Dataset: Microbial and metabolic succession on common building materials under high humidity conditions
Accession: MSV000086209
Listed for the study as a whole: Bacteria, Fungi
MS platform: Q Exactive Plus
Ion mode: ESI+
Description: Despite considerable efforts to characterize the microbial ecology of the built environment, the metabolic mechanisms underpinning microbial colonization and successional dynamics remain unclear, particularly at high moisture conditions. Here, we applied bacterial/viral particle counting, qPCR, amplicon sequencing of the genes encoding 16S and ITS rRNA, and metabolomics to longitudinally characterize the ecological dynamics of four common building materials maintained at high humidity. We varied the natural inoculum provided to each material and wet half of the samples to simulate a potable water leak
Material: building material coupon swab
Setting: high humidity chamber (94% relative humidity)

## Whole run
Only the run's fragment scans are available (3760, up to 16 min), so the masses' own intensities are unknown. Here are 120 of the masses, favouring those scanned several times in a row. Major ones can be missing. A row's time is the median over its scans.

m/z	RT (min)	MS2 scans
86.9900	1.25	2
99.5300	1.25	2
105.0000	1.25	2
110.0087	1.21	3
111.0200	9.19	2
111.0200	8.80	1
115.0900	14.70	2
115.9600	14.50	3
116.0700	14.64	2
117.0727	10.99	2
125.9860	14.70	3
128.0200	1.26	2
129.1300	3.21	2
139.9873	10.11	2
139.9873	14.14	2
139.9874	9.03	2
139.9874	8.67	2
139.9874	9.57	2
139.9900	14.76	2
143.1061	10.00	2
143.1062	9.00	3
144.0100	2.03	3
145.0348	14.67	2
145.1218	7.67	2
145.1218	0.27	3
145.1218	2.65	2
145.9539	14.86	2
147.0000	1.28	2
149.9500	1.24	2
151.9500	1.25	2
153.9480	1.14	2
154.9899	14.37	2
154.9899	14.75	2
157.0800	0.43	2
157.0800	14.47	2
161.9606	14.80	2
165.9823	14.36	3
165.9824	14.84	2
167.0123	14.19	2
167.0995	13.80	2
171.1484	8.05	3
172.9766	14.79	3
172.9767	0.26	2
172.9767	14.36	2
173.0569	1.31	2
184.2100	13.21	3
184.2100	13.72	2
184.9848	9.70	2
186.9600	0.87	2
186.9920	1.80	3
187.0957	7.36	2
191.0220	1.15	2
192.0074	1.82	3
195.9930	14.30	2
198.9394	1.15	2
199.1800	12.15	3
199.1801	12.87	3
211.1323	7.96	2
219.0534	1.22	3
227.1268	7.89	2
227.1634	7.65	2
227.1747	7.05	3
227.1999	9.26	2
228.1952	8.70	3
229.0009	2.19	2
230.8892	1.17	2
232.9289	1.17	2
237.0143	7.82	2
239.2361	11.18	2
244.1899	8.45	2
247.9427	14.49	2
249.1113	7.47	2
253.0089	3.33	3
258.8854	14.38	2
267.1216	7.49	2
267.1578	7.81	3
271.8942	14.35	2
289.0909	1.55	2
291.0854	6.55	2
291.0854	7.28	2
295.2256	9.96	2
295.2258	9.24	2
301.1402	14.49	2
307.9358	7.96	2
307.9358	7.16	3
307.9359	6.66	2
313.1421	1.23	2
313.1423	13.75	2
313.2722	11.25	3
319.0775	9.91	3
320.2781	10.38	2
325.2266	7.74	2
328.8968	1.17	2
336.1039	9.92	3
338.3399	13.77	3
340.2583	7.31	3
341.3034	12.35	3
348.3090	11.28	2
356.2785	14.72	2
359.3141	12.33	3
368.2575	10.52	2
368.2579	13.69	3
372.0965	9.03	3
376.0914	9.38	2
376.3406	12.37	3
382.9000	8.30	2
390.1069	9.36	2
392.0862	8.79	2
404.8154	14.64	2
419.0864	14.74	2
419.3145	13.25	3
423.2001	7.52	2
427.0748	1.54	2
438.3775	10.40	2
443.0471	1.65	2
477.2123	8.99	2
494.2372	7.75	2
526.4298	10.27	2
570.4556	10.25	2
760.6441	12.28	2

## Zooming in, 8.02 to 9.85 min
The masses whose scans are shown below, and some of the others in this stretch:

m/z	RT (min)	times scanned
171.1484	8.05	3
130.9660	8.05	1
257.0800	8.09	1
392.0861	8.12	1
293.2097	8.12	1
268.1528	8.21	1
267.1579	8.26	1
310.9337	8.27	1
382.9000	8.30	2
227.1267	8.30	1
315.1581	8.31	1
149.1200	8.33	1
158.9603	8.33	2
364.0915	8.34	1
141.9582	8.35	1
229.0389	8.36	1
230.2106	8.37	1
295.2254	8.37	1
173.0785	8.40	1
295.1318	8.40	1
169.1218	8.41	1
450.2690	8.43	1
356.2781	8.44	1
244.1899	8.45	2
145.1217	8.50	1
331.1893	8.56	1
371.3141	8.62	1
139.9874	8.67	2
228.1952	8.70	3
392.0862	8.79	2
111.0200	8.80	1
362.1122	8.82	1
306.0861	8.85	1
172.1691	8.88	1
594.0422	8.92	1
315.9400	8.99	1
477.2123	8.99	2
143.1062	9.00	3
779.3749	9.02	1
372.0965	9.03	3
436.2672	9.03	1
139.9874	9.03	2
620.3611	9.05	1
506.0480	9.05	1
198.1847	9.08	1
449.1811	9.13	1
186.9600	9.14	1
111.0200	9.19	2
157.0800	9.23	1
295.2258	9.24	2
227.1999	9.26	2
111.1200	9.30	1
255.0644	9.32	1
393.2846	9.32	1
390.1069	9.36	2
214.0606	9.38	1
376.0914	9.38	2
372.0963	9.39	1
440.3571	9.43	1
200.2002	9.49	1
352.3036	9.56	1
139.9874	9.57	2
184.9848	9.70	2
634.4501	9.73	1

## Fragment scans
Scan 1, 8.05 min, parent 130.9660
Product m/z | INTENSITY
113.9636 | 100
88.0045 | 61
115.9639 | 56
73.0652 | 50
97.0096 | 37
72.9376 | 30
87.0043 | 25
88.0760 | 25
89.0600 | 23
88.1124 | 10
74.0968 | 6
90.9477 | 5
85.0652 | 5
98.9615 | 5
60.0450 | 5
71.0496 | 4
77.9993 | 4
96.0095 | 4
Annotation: Reads as iron adduct ion (FeC2H5NO2+).

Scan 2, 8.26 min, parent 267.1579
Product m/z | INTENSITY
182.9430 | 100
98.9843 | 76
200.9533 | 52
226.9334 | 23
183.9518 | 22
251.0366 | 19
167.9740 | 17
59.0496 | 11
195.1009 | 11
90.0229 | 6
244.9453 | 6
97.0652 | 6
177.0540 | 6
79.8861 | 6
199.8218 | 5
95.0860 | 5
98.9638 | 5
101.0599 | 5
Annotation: Tentative composition C15H23O4+. This scan alone may not settle the call. Much of the strong signal is not assigned to this ion.

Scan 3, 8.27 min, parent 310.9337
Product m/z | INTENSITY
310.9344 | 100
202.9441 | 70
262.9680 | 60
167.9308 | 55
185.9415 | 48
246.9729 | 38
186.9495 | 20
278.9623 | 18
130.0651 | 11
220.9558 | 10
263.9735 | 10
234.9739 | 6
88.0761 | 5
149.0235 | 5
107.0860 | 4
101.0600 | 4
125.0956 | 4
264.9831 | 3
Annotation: Likely inorganic or metal-containing ion.

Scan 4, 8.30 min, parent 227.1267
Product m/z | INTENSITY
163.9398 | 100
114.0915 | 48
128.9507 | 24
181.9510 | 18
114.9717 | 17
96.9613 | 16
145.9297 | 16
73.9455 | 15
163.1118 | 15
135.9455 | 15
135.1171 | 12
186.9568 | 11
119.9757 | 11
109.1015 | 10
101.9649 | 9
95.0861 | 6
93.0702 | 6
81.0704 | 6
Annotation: Tentative composition C12H19O4+. This scan alone may not settle the call. Much of the strong signal is not assigned to this ion.

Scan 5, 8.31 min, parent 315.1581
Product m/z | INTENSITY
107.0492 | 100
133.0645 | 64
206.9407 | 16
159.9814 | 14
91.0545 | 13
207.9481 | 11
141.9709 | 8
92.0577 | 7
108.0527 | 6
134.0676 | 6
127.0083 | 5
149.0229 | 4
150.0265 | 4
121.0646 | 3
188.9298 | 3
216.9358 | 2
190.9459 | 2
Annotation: Tentative composition C19H23O4+. This scan alone may not settle the call.
Possible structures for C19H22O4 [M+H]+ (probability): 0.15 Oc1ccc2cc1-c1cc(ccc1O)CCC(O)CC(O)CC2; 0.07 Awajanoran, Cc1cc(O)cc(Oc2cc(C)c3c(c2)OC(C(C)(C)O)C3)c1; 0.03 Oc1ccc2cc1Oc1ccc(cc1)CCC(O)CC(O)CC2; 0.75 none of these
Annotated peaks: 91.0545 C7H7+; 107.0492 C7H7O+; 133.0645 C9H9O+; 149.0229 C8H5O3+

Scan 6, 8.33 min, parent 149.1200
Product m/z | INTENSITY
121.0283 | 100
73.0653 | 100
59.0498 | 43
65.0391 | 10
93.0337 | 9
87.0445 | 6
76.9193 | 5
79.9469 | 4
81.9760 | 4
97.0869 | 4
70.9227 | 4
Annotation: No formula scored well. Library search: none.

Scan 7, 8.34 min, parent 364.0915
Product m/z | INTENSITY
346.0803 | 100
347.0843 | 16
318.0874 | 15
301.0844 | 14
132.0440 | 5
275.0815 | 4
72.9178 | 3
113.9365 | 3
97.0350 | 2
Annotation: C19H14N3O5+; most likely C19H13N3O5 as [M+H]+. No structure assigned.
Annotated peaks: 132.0440 C8H6NO+; 275.0815 C17H11N2O2+ (C2H3NO3 lost); 301.0844 C18H11N3O2+•; 318.0874 C18H12N3O3+ (CH2O2 lost); 346.0803 C19H12N3O4+ (H2O lost)

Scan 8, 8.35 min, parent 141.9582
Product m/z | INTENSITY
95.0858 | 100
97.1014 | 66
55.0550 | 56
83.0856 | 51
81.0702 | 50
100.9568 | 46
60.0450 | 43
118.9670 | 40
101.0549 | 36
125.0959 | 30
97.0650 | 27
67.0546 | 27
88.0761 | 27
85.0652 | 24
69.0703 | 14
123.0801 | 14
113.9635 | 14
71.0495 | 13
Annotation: Precursor loses CO to 113.9635. No formula scored well. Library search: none.

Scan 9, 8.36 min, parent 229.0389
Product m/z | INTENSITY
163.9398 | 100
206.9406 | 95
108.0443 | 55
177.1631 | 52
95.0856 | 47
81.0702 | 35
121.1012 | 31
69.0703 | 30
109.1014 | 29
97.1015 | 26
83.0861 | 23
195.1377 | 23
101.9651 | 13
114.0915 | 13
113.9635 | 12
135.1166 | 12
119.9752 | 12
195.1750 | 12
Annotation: Low-mass fragments fit 81.0702 C6H9+, 69.0703 C5H9+. No formula scored well. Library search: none.

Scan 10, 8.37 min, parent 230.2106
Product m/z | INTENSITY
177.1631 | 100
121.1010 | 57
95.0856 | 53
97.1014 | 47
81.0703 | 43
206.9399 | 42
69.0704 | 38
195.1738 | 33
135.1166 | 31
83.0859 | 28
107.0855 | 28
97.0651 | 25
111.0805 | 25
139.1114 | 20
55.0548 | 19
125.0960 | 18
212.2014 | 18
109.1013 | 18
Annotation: The ion is C13H28NO2+.
Annotated peaks: 55.0548 C4H7+; 69.0704 C5H9+; 81.0703 C6H9+; 83.0859 C6H11+; 95.0856 C7H11+; 97.0651 C6H9O+; 97.1014 C7H13+; 107.0855 C8H11+; 109.1013 C8H13+; 111.0805 C7H11O+; 121.1010 C9H13+; 125.0960 C8H13O+; 135.1166 C10H15+; 177.1631 C13H21+ (2 H2O + NH3 lost); 195.1738 C13H23O+ (H2O + NH3 lost); 212.2014 C13H26NO+ (H2O lost)

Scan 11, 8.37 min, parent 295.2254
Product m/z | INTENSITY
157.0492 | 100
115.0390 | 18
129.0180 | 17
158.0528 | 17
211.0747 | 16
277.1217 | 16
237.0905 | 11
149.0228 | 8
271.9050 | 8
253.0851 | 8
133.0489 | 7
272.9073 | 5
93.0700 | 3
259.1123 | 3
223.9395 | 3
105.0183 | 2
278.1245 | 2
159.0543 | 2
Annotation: The ion is C18H31O3+. This scan alone may not settle the call. Much of the strong signal is not assigned to this ion.

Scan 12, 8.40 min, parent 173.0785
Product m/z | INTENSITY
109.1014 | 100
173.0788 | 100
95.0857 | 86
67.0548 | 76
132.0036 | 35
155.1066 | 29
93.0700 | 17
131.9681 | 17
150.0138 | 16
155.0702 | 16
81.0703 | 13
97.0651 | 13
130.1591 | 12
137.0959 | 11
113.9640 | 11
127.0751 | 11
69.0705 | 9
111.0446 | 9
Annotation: Tentative composition C6H14NaO4+. Much of the strong signal is not assigned to this ion.

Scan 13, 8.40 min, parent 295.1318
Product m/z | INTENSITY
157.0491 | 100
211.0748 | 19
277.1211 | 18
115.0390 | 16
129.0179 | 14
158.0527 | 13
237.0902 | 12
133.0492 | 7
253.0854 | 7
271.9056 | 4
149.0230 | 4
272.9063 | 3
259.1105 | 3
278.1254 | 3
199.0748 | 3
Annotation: Tentative composition C19H19O3+. Much of the strong signal is not assigned to this ion.

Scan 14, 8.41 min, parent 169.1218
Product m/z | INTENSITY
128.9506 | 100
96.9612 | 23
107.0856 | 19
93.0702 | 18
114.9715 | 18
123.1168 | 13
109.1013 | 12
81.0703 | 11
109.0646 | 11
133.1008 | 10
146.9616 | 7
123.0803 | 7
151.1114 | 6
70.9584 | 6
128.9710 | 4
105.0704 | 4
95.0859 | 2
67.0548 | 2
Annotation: C10H17O2+; most likely C10H16O2 as [M+H]+. No structure assigned. Much of the strong signal is not assigned to this ion.

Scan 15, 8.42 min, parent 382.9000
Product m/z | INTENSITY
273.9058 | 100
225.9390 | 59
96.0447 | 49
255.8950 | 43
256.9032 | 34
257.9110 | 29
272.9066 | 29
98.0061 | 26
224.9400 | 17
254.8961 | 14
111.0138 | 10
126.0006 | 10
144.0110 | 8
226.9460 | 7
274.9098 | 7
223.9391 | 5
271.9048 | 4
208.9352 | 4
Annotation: Likely inorganic or metal-containing ion.

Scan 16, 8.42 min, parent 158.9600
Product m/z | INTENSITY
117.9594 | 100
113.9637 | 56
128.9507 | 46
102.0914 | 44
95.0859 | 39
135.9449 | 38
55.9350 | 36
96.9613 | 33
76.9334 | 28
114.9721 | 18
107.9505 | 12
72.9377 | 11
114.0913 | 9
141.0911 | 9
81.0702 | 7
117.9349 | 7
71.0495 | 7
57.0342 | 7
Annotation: Likely inorganic or metal-containing ion.

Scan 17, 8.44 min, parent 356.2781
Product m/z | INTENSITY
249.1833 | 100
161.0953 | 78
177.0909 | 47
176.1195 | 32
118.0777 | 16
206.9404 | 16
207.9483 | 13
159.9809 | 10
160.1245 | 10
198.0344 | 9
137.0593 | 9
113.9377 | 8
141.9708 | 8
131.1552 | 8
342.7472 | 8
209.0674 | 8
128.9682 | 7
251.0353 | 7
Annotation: Low-mass fragments fit 131.1552 C7H19N2+. Formula candidates: C20H38NO4+, score 0.30. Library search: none.

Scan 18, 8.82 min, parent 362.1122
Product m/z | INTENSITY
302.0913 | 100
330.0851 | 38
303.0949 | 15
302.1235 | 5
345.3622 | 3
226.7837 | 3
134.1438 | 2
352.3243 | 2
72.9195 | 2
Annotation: C20H16N3O4+; most likely C20H15N3O4 as [M+H]+. No structure assigned.
Possible structures for C20H15N3O4 [M+H]+ (probability): 0.48 COC(=O)Cc1ccccc1Oc1cc(Oc2ccccc2C#N)ncn1; 0.52 none of these
Annotated peaks: 302.0913 C18H12N3O2+ (C2H4O2 lost); 330.0851 C19H12N3O3+ (CH4O lost)

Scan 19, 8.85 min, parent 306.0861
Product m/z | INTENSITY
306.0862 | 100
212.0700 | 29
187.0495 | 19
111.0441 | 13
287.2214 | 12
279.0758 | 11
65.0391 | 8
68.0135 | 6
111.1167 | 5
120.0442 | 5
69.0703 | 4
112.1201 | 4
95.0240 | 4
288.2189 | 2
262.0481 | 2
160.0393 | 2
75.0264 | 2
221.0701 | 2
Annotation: C17H12N3O3+; most likely C17H11N3O3 as [M+H]+. No structure assigned.
Annotated peaks: 65.0391 C5H5+; 68.0135 C3H2NO+; 95.0240 C4H3N2O+; 120.0442 C7H6NO+; 160.0393 C9H6NO2+; 187.0495 C10H7N2O2+; 212.0700 C13H10NO2+ (C4H2N2O lost); 221.0701 C14H9N2O+ (C3H3NO2 lost); 279.0758 C16H11N2O3+ (HCN lost); 306.0862 precursor

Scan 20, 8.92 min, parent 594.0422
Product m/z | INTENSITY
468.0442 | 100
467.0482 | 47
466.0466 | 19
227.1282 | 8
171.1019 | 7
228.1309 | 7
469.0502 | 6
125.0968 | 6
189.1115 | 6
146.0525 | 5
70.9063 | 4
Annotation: Low-mass fragments fit 171.1019 C9H15O3+, 125.0968 C8H13O+. No formula scored well. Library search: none.

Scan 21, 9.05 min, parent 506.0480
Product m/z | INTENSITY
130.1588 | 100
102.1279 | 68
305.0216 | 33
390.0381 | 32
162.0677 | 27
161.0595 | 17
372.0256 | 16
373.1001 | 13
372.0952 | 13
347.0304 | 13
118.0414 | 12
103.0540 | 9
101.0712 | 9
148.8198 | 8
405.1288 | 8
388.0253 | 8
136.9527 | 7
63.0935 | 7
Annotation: Low-mass fragments fit 130.1588 C8H20N+, 103.0540 C8H7+, 102.1279 C6H16N+, 101.0712 C4H9N2O+. No formula scored well. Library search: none.

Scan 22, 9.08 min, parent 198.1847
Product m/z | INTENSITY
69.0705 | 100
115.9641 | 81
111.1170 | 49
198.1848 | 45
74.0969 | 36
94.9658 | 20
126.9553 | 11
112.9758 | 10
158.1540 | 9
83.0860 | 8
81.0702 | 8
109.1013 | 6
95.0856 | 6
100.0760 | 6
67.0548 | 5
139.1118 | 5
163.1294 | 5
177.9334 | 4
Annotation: The ion is C12H24NO+.
Annotated peaks: 67.0548 C5H7+; 69.0705 C5H9+; 74.0969 C4H12N+; 81.0702 C6H9+; 83.0860 C6H11+; 95.0856 C7H11+; 100.0760 C5H10NO+ (C7H14 lost); 109.1013 C8H13+ (C4H11NO lost); 111.1170 C8H15+ (C4H9NO lost); 139.1118 C9H15O+ (C3H9N lost); 158.1540 C9H20NO+ (C3H4 lost); 198.1848 precursor

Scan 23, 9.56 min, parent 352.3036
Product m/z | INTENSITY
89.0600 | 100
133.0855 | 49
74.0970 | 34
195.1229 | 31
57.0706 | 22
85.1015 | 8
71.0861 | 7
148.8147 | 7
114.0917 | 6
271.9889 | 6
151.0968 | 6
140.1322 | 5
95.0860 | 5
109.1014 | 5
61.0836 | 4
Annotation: The ion is C18H42NO5+. Class: Organooxygen compounds.
Annotated peaks: 57.0706 C4H9+; 71.0861 C5H11+; 85.1015 C6H13+; 95.0860 C7H11+; 109.1014 C8H13+; 151.0968 C6H15O4+; 195.1229 C8H19O5+

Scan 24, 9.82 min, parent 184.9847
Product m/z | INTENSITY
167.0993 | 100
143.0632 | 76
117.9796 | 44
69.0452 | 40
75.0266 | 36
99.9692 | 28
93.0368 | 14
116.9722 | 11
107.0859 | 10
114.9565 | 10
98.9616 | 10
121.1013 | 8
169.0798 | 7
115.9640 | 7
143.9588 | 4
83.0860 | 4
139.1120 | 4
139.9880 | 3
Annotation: No formula scored well. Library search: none.

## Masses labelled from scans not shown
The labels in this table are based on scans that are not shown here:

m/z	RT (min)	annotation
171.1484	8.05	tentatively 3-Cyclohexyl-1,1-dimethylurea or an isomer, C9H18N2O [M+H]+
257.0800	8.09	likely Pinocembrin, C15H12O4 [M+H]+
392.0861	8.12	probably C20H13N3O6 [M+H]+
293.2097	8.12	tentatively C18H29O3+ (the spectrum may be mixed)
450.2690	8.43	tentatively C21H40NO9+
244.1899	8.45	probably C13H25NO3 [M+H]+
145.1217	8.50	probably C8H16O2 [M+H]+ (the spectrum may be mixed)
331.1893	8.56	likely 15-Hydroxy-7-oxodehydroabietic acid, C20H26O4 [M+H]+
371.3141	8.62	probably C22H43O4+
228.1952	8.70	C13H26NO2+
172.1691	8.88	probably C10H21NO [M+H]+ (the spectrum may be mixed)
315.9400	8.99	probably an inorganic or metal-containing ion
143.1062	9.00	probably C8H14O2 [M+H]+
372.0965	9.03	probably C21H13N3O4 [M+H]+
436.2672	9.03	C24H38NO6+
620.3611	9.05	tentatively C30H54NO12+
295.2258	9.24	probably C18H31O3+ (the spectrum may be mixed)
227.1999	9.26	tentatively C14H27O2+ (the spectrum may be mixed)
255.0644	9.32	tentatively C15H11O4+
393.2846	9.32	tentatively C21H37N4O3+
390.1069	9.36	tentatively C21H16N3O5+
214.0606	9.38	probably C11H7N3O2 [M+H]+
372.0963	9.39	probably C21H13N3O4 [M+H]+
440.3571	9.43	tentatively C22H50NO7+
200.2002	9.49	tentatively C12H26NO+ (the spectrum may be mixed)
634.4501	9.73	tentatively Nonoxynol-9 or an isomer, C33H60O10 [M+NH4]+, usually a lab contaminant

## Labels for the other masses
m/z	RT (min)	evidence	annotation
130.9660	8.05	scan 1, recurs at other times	probably an iron adduct ion (perhaps background, or a peak's tail)
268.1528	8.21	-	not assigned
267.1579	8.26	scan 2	tentatively C15H23O4+ (the spectrum may be mixed)
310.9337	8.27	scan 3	probably an inorganic or metal-containing ion
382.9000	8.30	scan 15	probably an inorganic or metal-containing ion
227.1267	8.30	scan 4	tentatively C12H19O4+ (the spectrum may be mixed)
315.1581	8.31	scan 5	tentatively C19H23O4+
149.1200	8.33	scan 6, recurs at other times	not assigned (perhaps background, or a peak's tail)
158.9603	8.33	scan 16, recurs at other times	probably an inorganic or metal-containing ion (perhaps background, or a peak's tail)
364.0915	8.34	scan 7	probably C19H13N3O5 [M+H]+
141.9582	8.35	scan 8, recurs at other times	not assigned (perhaps background, or a peak's tail)
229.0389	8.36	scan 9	not assigned
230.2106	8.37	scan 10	C13H28NO2+
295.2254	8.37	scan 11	probably C18H31O3+ (the spectrum may be mixed)
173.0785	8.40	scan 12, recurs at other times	tentatively C6H14NaO4+ (the spectrum may be mixed) (perhaps background, or a peak's tail)
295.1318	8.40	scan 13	tentatively C19H19O3+ (the spectrum may be mixed)
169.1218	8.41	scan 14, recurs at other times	probably C10H16O2 [M+H]+ (the spectrum may be mixed) (perhaps background, or a peak's tail)
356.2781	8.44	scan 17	not assigned
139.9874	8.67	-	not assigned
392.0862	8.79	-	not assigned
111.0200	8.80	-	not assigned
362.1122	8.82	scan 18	probably C20H15N3O4 [M+H]+
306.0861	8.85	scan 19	probably C17H11N3O3 [M+H]+
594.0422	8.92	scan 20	not assigned
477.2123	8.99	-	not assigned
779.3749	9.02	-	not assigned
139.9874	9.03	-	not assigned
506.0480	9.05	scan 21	not assigned
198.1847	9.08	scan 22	C12H24NO+
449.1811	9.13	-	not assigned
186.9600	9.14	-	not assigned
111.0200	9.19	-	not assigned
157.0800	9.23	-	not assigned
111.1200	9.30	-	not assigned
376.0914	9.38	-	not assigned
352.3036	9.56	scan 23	C18H42NO5+
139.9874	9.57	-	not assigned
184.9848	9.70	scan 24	not assigned